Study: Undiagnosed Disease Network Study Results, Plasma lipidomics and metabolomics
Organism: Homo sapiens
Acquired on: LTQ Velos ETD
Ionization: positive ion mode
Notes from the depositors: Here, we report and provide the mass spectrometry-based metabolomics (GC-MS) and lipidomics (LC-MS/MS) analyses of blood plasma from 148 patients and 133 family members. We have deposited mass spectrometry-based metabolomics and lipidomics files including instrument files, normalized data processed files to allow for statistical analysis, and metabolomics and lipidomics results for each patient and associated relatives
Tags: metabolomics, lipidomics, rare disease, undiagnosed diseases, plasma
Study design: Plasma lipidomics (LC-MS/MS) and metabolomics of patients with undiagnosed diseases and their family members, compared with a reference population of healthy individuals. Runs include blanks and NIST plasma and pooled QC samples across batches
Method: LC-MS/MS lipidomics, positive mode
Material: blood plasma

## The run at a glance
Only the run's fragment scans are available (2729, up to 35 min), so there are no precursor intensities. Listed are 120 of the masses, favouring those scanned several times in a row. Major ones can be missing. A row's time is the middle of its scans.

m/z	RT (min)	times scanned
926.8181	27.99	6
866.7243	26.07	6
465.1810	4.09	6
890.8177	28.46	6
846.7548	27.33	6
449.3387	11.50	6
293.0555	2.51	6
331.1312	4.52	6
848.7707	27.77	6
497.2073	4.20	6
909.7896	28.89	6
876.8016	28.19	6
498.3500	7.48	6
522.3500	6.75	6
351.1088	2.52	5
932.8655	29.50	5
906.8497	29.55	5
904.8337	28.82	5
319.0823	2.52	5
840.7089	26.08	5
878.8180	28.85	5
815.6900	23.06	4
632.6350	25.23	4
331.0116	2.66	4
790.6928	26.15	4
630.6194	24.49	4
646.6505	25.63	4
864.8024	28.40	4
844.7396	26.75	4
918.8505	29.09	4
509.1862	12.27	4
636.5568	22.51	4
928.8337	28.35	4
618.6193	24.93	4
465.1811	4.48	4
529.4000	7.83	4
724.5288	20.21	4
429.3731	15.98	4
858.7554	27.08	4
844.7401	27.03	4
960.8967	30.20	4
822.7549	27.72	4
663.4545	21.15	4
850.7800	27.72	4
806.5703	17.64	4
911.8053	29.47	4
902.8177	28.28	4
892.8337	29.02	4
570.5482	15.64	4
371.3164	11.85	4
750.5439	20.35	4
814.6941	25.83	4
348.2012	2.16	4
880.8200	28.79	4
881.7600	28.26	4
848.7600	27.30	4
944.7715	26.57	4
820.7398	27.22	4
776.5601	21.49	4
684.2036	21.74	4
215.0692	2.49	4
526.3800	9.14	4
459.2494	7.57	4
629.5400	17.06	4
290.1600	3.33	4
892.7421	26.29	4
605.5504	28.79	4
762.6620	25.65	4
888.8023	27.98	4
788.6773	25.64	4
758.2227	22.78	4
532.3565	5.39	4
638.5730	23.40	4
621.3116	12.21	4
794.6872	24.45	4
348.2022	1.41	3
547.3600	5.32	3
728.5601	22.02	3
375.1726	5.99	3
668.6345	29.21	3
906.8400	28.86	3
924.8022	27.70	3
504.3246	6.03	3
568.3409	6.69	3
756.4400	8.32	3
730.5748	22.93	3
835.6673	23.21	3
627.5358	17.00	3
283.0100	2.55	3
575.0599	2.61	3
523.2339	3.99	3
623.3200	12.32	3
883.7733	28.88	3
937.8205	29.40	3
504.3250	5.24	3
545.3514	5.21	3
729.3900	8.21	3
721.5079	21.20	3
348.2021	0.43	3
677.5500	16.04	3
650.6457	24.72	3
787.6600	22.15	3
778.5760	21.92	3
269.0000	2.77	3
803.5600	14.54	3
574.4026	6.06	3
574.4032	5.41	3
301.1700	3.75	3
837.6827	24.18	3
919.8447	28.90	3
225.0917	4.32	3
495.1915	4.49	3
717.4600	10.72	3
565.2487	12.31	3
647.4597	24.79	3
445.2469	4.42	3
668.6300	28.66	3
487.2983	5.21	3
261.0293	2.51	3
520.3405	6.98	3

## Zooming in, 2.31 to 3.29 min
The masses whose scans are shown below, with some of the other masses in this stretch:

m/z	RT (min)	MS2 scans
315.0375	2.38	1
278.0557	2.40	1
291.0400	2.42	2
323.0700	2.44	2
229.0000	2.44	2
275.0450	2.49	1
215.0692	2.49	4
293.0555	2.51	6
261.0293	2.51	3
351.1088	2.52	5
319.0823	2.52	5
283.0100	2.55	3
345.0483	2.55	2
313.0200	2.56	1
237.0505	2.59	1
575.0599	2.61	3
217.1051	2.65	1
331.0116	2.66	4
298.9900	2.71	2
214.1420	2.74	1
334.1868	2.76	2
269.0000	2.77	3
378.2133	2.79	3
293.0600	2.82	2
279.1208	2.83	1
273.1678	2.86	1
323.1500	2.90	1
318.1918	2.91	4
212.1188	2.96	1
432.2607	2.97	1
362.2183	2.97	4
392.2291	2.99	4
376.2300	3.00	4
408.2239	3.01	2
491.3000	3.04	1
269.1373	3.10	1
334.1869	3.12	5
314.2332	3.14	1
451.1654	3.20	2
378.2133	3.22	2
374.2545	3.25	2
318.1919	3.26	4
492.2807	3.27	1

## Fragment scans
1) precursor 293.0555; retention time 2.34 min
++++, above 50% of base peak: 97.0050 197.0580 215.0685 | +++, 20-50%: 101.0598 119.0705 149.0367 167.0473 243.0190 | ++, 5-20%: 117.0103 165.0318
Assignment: Reads as inorganic or metal-containing ion. This scan alone may not settle the call. Estimated probability 0.78.

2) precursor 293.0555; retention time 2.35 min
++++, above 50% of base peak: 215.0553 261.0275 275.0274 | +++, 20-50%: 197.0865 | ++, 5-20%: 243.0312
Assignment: Reads as inorganic or metal-containing ion. This scan alone may not settle the call. Estimated probability 0.78.

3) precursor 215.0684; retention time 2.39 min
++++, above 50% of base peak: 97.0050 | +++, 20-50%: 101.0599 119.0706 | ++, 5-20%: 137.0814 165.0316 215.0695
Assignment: Ion formula probably C6H16O6P+. Estimated probability 0.68. Likely class: Organic phosphonic acids and derivatives.
Peaks: 97.0050: CH6O3P+; 101.0599: C5H9O2+; 119.0706: C5H11O3+; 165.0316: C5H10O4P+; 215.0695: C6H16O6P+ (precursor)

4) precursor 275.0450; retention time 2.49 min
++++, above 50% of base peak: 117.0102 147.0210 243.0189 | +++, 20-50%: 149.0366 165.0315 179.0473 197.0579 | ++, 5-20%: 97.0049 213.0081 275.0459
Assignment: Reads as calcium adduct ion (CaC10H14NO4Na+). Estimated probability 0.61.

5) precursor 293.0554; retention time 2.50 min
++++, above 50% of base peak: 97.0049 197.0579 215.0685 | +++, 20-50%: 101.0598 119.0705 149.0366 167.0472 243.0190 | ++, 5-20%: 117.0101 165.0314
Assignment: Reads as inorganic or metal-containing ion. This scan alone may not settle the call. Estimated probability 0.78.

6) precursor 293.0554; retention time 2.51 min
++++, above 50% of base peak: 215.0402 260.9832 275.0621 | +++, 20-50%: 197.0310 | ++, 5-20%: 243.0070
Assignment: Reads as inorganic or metal-containing ion. This scan alone may not settle the call. Estimated probability 0.78.

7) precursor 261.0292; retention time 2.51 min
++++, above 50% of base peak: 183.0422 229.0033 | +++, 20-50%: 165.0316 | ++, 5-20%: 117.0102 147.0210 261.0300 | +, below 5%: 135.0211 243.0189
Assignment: Reads as metal adduct ion. Estimated probability 0.72.

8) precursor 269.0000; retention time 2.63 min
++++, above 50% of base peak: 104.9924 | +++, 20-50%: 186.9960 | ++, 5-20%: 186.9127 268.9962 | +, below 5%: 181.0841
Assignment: Reads as salt cluster ion (C6H9O6Na4+). This scan alone may not settle the call. Estimated probability 0.90.

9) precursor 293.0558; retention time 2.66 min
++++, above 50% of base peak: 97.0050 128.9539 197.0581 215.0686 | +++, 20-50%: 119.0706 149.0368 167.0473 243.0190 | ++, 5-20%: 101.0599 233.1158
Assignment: Reads as inorganic or metal-containing ion. This scan alone may not settle the call. Estimated probability 0.78.

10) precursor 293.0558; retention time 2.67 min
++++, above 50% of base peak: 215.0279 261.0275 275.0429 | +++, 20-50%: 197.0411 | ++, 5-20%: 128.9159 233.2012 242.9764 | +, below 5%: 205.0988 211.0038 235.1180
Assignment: Reads as inorganic or metal-containing ion. This scan alone may not settle the call. Estimated probability 0.78.

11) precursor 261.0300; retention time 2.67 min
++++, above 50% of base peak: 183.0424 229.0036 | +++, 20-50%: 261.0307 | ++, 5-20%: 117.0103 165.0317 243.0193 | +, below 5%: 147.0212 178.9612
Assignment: Reads as metal adduct ion. Estimated probability 0.72.

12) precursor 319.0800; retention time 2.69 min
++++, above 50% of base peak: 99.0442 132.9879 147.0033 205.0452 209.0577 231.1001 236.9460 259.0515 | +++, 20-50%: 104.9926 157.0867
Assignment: Ion formula probably C20H15O2S+. The call may need more than this one scan.

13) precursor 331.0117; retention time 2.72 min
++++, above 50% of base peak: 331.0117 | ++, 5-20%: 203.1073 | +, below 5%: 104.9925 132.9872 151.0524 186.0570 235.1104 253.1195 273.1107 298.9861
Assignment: Neutral losses: CH4O to 298.9861.

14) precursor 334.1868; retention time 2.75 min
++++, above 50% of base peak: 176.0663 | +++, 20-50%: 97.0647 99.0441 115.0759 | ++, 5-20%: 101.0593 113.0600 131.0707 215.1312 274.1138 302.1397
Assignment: Ion C15H28NO7+, likely [M+NH4]+ of C15H24O7; structure open. This scan alone may not settle the call. Estimated probability 0.74.
Peaks: 97.0647: C6H9O+; 99.0441: C5H7O2+; 101.0593: C5H9O2+; 113.0600: C6H9O2+; 115.0759: C6H11O2+; 131.0707: C6H11O3+; 215.1312: C14H17NO+•

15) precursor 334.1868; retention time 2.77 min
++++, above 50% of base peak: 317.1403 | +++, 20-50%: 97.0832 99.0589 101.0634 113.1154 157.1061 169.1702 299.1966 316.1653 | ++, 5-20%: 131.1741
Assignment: Ion formula probably C15H28NO7+. This scan alone may not settle the call. Some main peaks are unassigned, so the spectrum may be mixed.

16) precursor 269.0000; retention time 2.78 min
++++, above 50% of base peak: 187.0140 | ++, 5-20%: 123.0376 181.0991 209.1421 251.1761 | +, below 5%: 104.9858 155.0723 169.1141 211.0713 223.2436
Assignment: Reads as salt cluster ion (C6H9O6Na4+). This scan alone may not settle the call. Estimated probability 0.91.

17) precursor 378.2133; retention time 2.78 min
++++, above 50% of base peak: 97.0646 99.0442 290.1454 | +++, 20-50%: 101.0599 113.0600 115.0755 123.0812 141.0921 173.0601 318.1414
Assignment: Ion formula probably C17H32NO8+. Another ion of the same compound would help confirm this. Estimated probability 0.58.
Peaks: 97.0646: C6H9O+; 99.0442: C5H7O2+; 101.0599: C5H9O2+; 113.0600: C6H9O2+; 115.0755: C6H11O2+; 123.0812: C8H11O+; 141.0921: C8H13O2+; 173.0601: C11H9O2+

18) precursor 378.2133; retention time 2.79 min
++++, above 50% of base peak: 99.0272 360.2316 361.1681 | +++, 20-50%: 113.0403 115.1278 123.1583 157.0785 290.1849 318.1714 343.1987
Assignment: Ion formula probably C17H32NO8+. Another ion of the same compound would help confirm this.

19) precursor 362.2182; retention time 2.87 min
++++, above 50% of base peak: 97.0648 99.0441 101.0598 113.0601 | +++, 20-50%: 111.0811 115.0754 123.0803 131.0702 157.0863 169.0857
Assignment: Ion C17H32NO7+, likely [M+NH4]+ of C17H28O7; structure open. Estimated probability 0.79.
Peaks: 97.0648: C6H9O+; 99.0441: C5H7O2+; 101.0598: C5H9O2+; 111.0811: C7H11O+; 113.0601: C6H9O2+; 115.0754: C6H11O2+; 123.0803: C8H11O+; 131.0702: C6H11O3+; 157.0863: C8H13O3+; 169.0857: C9H13O3+

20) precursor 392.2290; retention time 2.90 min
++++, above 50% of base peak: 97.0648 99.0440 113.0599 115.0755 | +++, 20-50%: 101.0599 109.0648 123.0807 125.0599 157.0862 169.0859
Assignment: Ion formula probably C18H34NO8+. Estimated probability 0.64.
Peaks: 97.0648: C6H9O+; 99.0440: C5H7O2+; 101.0599: C5H9O2+; 109.0648: C7H9O+; 113.0599: C6H9O2+; 115.0755: C6H11O2+; 123.0807: C8H11O+; 125.0599: C7H9O2+; 157.0862: C8H13O3+; 169.0859: C9H13O3+

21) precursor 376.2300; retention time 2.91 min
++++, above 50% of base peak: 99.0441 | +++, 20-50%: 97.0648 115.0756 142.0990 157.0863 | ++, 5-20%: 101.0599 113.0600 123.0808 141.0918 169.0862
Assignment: Formula candidates: C16H35NNaO7+ 0.75. The first would be C16H35NO7 as [M+Na]+. Under C16H35NNaO7+: peaks explained: 169.0862 C9H13O3+, 157.0863 C8H13O3+, 141.0918 C8H13O2+, 123.0808 C8H11O+, 115.0756 C6H11O2+, 113.0600 C6H9O2+, 101.0599 C5H9O2+, 99.0441 C5H7O2+, 97.0648 C6H9O+.

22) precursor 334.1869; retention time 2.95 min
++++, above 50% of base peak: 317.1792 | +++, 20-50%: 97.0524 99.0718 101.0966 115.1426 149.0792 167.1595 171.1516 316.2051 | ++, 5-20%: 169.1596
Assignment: Composition C15H28NO7+; not identified further. This scan alone may not settle the call. Some main peaks are unassigned, so the spectrum may be mixed.

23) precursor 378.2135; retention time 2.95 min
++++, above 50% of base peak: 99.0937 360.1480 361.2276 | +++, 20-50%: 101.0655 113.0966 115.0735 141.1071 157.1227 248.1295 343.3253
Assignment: Fragments with one fitting formula: 157.1227 C9H17O2+, 113.0966 C7H13O+.

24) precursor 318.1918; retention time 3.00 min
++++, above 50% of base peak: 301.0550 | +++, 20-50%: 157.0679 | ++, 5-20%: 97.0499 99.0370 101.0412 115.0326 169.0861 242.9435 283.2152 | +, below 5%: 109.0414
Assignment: Composition C15H28NO6+; not identified further. This scan alone may not settle the call. Some main peaks are unassigned, so the spectrum may be mixed.

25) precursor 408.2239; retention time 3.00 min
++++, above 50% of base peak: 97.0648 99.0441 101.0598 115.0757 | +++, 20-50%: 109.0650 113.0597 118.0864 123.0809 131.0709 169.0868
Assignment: Formula candidates: C18H34NO9+ 0.73. Under C18H34NO9+: peaks explained: 169.0868 C9H13O3+, 131.0709 C6H11O3+, 123.0809 C8H11O+, 115.0757 C6H11O2+, 113.0597 C6H9O2+, 109.0650 C7H9O+, 101.0598 C5H9O2+, 99.0441 C5H7O2+, 97.0648 C6H9O+.

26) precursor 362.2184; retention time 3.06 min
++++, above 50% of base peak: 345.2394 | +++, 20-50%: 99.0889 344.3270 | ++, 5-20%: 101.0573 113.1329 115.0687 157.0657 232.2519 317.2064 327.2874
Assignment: Composition C17H32NO7+; not identified further. This scan alone may not settle the call. Some main peaks are unassigned, so the spectrum may be mixed.

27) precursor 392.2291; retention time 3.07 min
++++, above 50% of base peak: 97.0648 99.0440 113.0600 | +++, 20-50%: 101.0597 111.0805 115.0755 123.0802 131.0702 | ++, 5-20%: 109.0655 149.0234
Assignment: Ion formula probably C18H34NO8+. Estimated probability 0.64.
Peaks: 97.0648: C6H9O+; 99.0440: C5H7O2+; 101.0597: C5H9O2+; 109.0655: C7H9O+; 111.0805: C7H11O+; 113.0600: C6H9O2+; 115.0755: C6H11O2+; 123.0802: C8H11O+; 131.0702: C6H11O3+; 149.0234: C8H5O3+

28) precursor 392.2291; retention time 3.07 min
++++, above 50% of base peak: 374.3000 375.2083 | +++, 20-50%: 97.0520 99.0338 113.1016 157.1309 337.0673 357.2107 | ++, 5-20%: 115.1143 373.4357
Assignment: Ion formula probably C19H30N5O4+. This scan alone may not settle the call. Some main peaks are unassigned, so the spectrum may be mixed.

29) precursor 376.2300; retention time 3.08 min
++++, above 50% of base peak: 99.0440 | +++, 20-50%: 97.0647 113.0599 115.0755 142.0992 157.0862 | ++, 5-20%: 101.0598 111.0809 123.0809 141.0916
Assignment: Formula candidates: C16H35NNaO7+ 0.73. The first would be C16H35NO7 as [M+Na]+. Under C16H35NNaO7+: fragments: 157.0862 C8H13O3+, 141.0916 C8H13O2+, 123.0809 C8H11O+, 115.0755 C6H11O2+, 113.0599 C6H9O2+, 111.0809 C7H11O+, 101.0598 C5H9O2+, 99.0440 C5H7O2+, 97.0647 C6H9O+.

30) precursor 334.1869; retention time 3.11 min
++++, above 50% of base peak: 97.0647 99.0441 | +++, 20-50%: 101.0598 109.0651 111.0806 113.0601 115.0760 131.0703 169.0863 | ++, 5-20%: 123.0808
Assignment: Ion C15H28NO7+, likely [M+NH4]+ of C15H24O7; structure open. This scan alone may not settle the call. Estimated probability 0.75.
Peaks: 97.0647: C6H9O+; 99.0441: C5H7O2+; 101.0598: C5H9O2+; 109.0651: C7H9O+; 111.0806: C7H11O+; 113.0601: C6H9O2+; 115.0760: C6H11O2+; 123.0808: C8H11O+; 131.0703: C6H11O3+; 169.0863: C9H13O3+

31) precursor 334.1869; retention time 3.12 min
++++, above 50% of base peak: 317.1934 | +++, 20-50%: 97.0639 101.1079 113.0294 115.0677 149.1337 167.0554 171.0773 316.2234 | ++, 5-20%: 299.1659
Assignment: Composition C15H28NO7+; not identified further. This scan alone may not settle the call. Some main peaks are unassigned, so the spectrum may be mixed.

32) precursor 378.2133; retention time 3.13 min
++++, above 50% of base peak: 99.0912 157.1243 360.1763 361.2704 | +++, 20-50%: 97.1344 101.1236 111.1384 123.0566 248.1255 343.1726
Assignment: Fragments with one fitting formula: 99.0912 C5H11N2+.

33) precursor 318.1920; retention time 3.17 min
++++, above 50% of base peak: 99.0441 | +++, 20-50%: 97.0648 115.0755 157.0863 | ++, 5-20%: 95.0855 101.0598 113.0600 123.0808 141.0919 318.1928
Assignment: Ion C15H28NO6+, likely [M+NH4]+ of C15H24O6; structure open. Estimated probability 0.87.
Peaks: 95.0855: C7H11+; 97.0648: C6H9O+; 99.0441: C5H7O2+; 101.0598: C5H9O2+; 113.0600: C6H9O2+; 115.0755: C6H11O2+; 123.0808: C8H11O+; 141.0919: C8H13O2+; 157.0863: C8H13O3+; 318.1928: C15H28NO6+ (precursor)
Ranked candidates for C15H24O6 [M+NH4]+: CC=COC1C(C2COC(C)(C)O2)OC2OC(C)(C)OC21: 11%; none of these: 89%

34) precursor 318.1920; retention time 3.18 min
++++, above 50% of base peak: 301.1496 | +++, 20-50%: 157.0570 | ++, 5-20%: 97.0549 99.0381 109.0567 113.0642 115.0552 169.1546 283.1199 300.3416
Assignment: Ion formula probably C15H28NO6+. This scan alone may not settle the call.

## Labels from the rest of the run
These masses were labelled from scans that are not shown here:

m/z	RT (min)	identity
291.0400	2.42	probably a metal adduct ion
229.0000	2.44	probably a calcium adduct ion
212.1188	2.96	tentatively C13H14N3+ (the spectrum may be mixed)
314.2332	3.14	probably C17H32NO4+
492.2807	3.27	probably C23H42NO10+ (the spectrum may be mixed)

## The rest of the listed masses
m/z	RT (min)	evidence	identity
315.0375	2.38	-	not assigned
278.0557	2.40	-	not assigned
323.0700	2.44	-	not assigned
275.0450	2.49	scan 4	probably a calcium adduct ion
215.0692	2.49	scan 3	tentatively C6H16O6P+
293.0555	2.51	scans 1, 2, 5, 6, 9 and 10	probably an inorganic or metal-containing ion
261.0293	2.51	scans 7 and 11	probably a metal adduct ion
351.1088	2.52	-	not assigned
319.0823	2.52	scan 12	tentatively C20H15O2S+
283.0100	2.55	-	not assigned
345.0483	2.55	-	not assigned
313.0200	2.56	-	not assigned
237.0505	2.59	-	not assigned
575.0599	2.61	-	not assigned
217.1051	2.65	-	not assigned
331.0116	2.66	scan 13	not assigned
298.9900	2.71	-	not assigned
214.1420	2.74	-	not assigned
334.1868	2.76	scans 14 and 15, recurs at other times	probably C15H24O7 [M+NH4]+ (perhaps background, or a peak's tail)
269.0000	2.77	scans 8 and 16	probably a salt cluster ion
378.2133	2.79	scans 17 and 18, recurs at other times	tentatively C17H32NO8+ (perhaps background, or a peak's tail)
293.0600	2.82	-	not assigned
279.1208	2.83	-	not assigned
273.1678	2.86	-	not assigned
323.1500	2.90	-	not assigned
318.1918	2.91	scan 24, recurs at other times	probably C15H28NO6+ (the spectrum may be mixed) (perhaps background, or a peak's tail)
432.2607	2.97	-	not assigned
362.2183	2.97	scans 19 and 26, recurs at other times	probably C17H28O7 [M+NH4]+ (perhaps background, or a peak's tail)
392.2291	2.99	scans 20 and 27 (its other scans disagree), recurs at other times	tentatively C18H34NO8+ (perhaps background, or a peak's tail)
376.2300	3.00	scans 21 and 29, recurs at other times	not assigned (perhaps background, or a peak's tail)
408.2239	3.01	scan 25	not assigned
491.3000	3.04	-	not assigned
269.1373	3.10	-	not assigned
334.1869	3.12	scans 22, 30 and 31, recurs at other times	probably C15H24O7 [M+NH4]+ (perhaps background, or a peak's tail)
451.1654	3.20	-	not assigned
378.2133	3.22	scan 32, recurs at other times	not assigned (perhaps background, or a peak's tail)
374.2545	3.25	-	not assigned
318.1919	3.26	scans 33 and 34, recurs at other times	probably C15H24O6 [M+NH4]+ (perhaps background, or a peak's tail)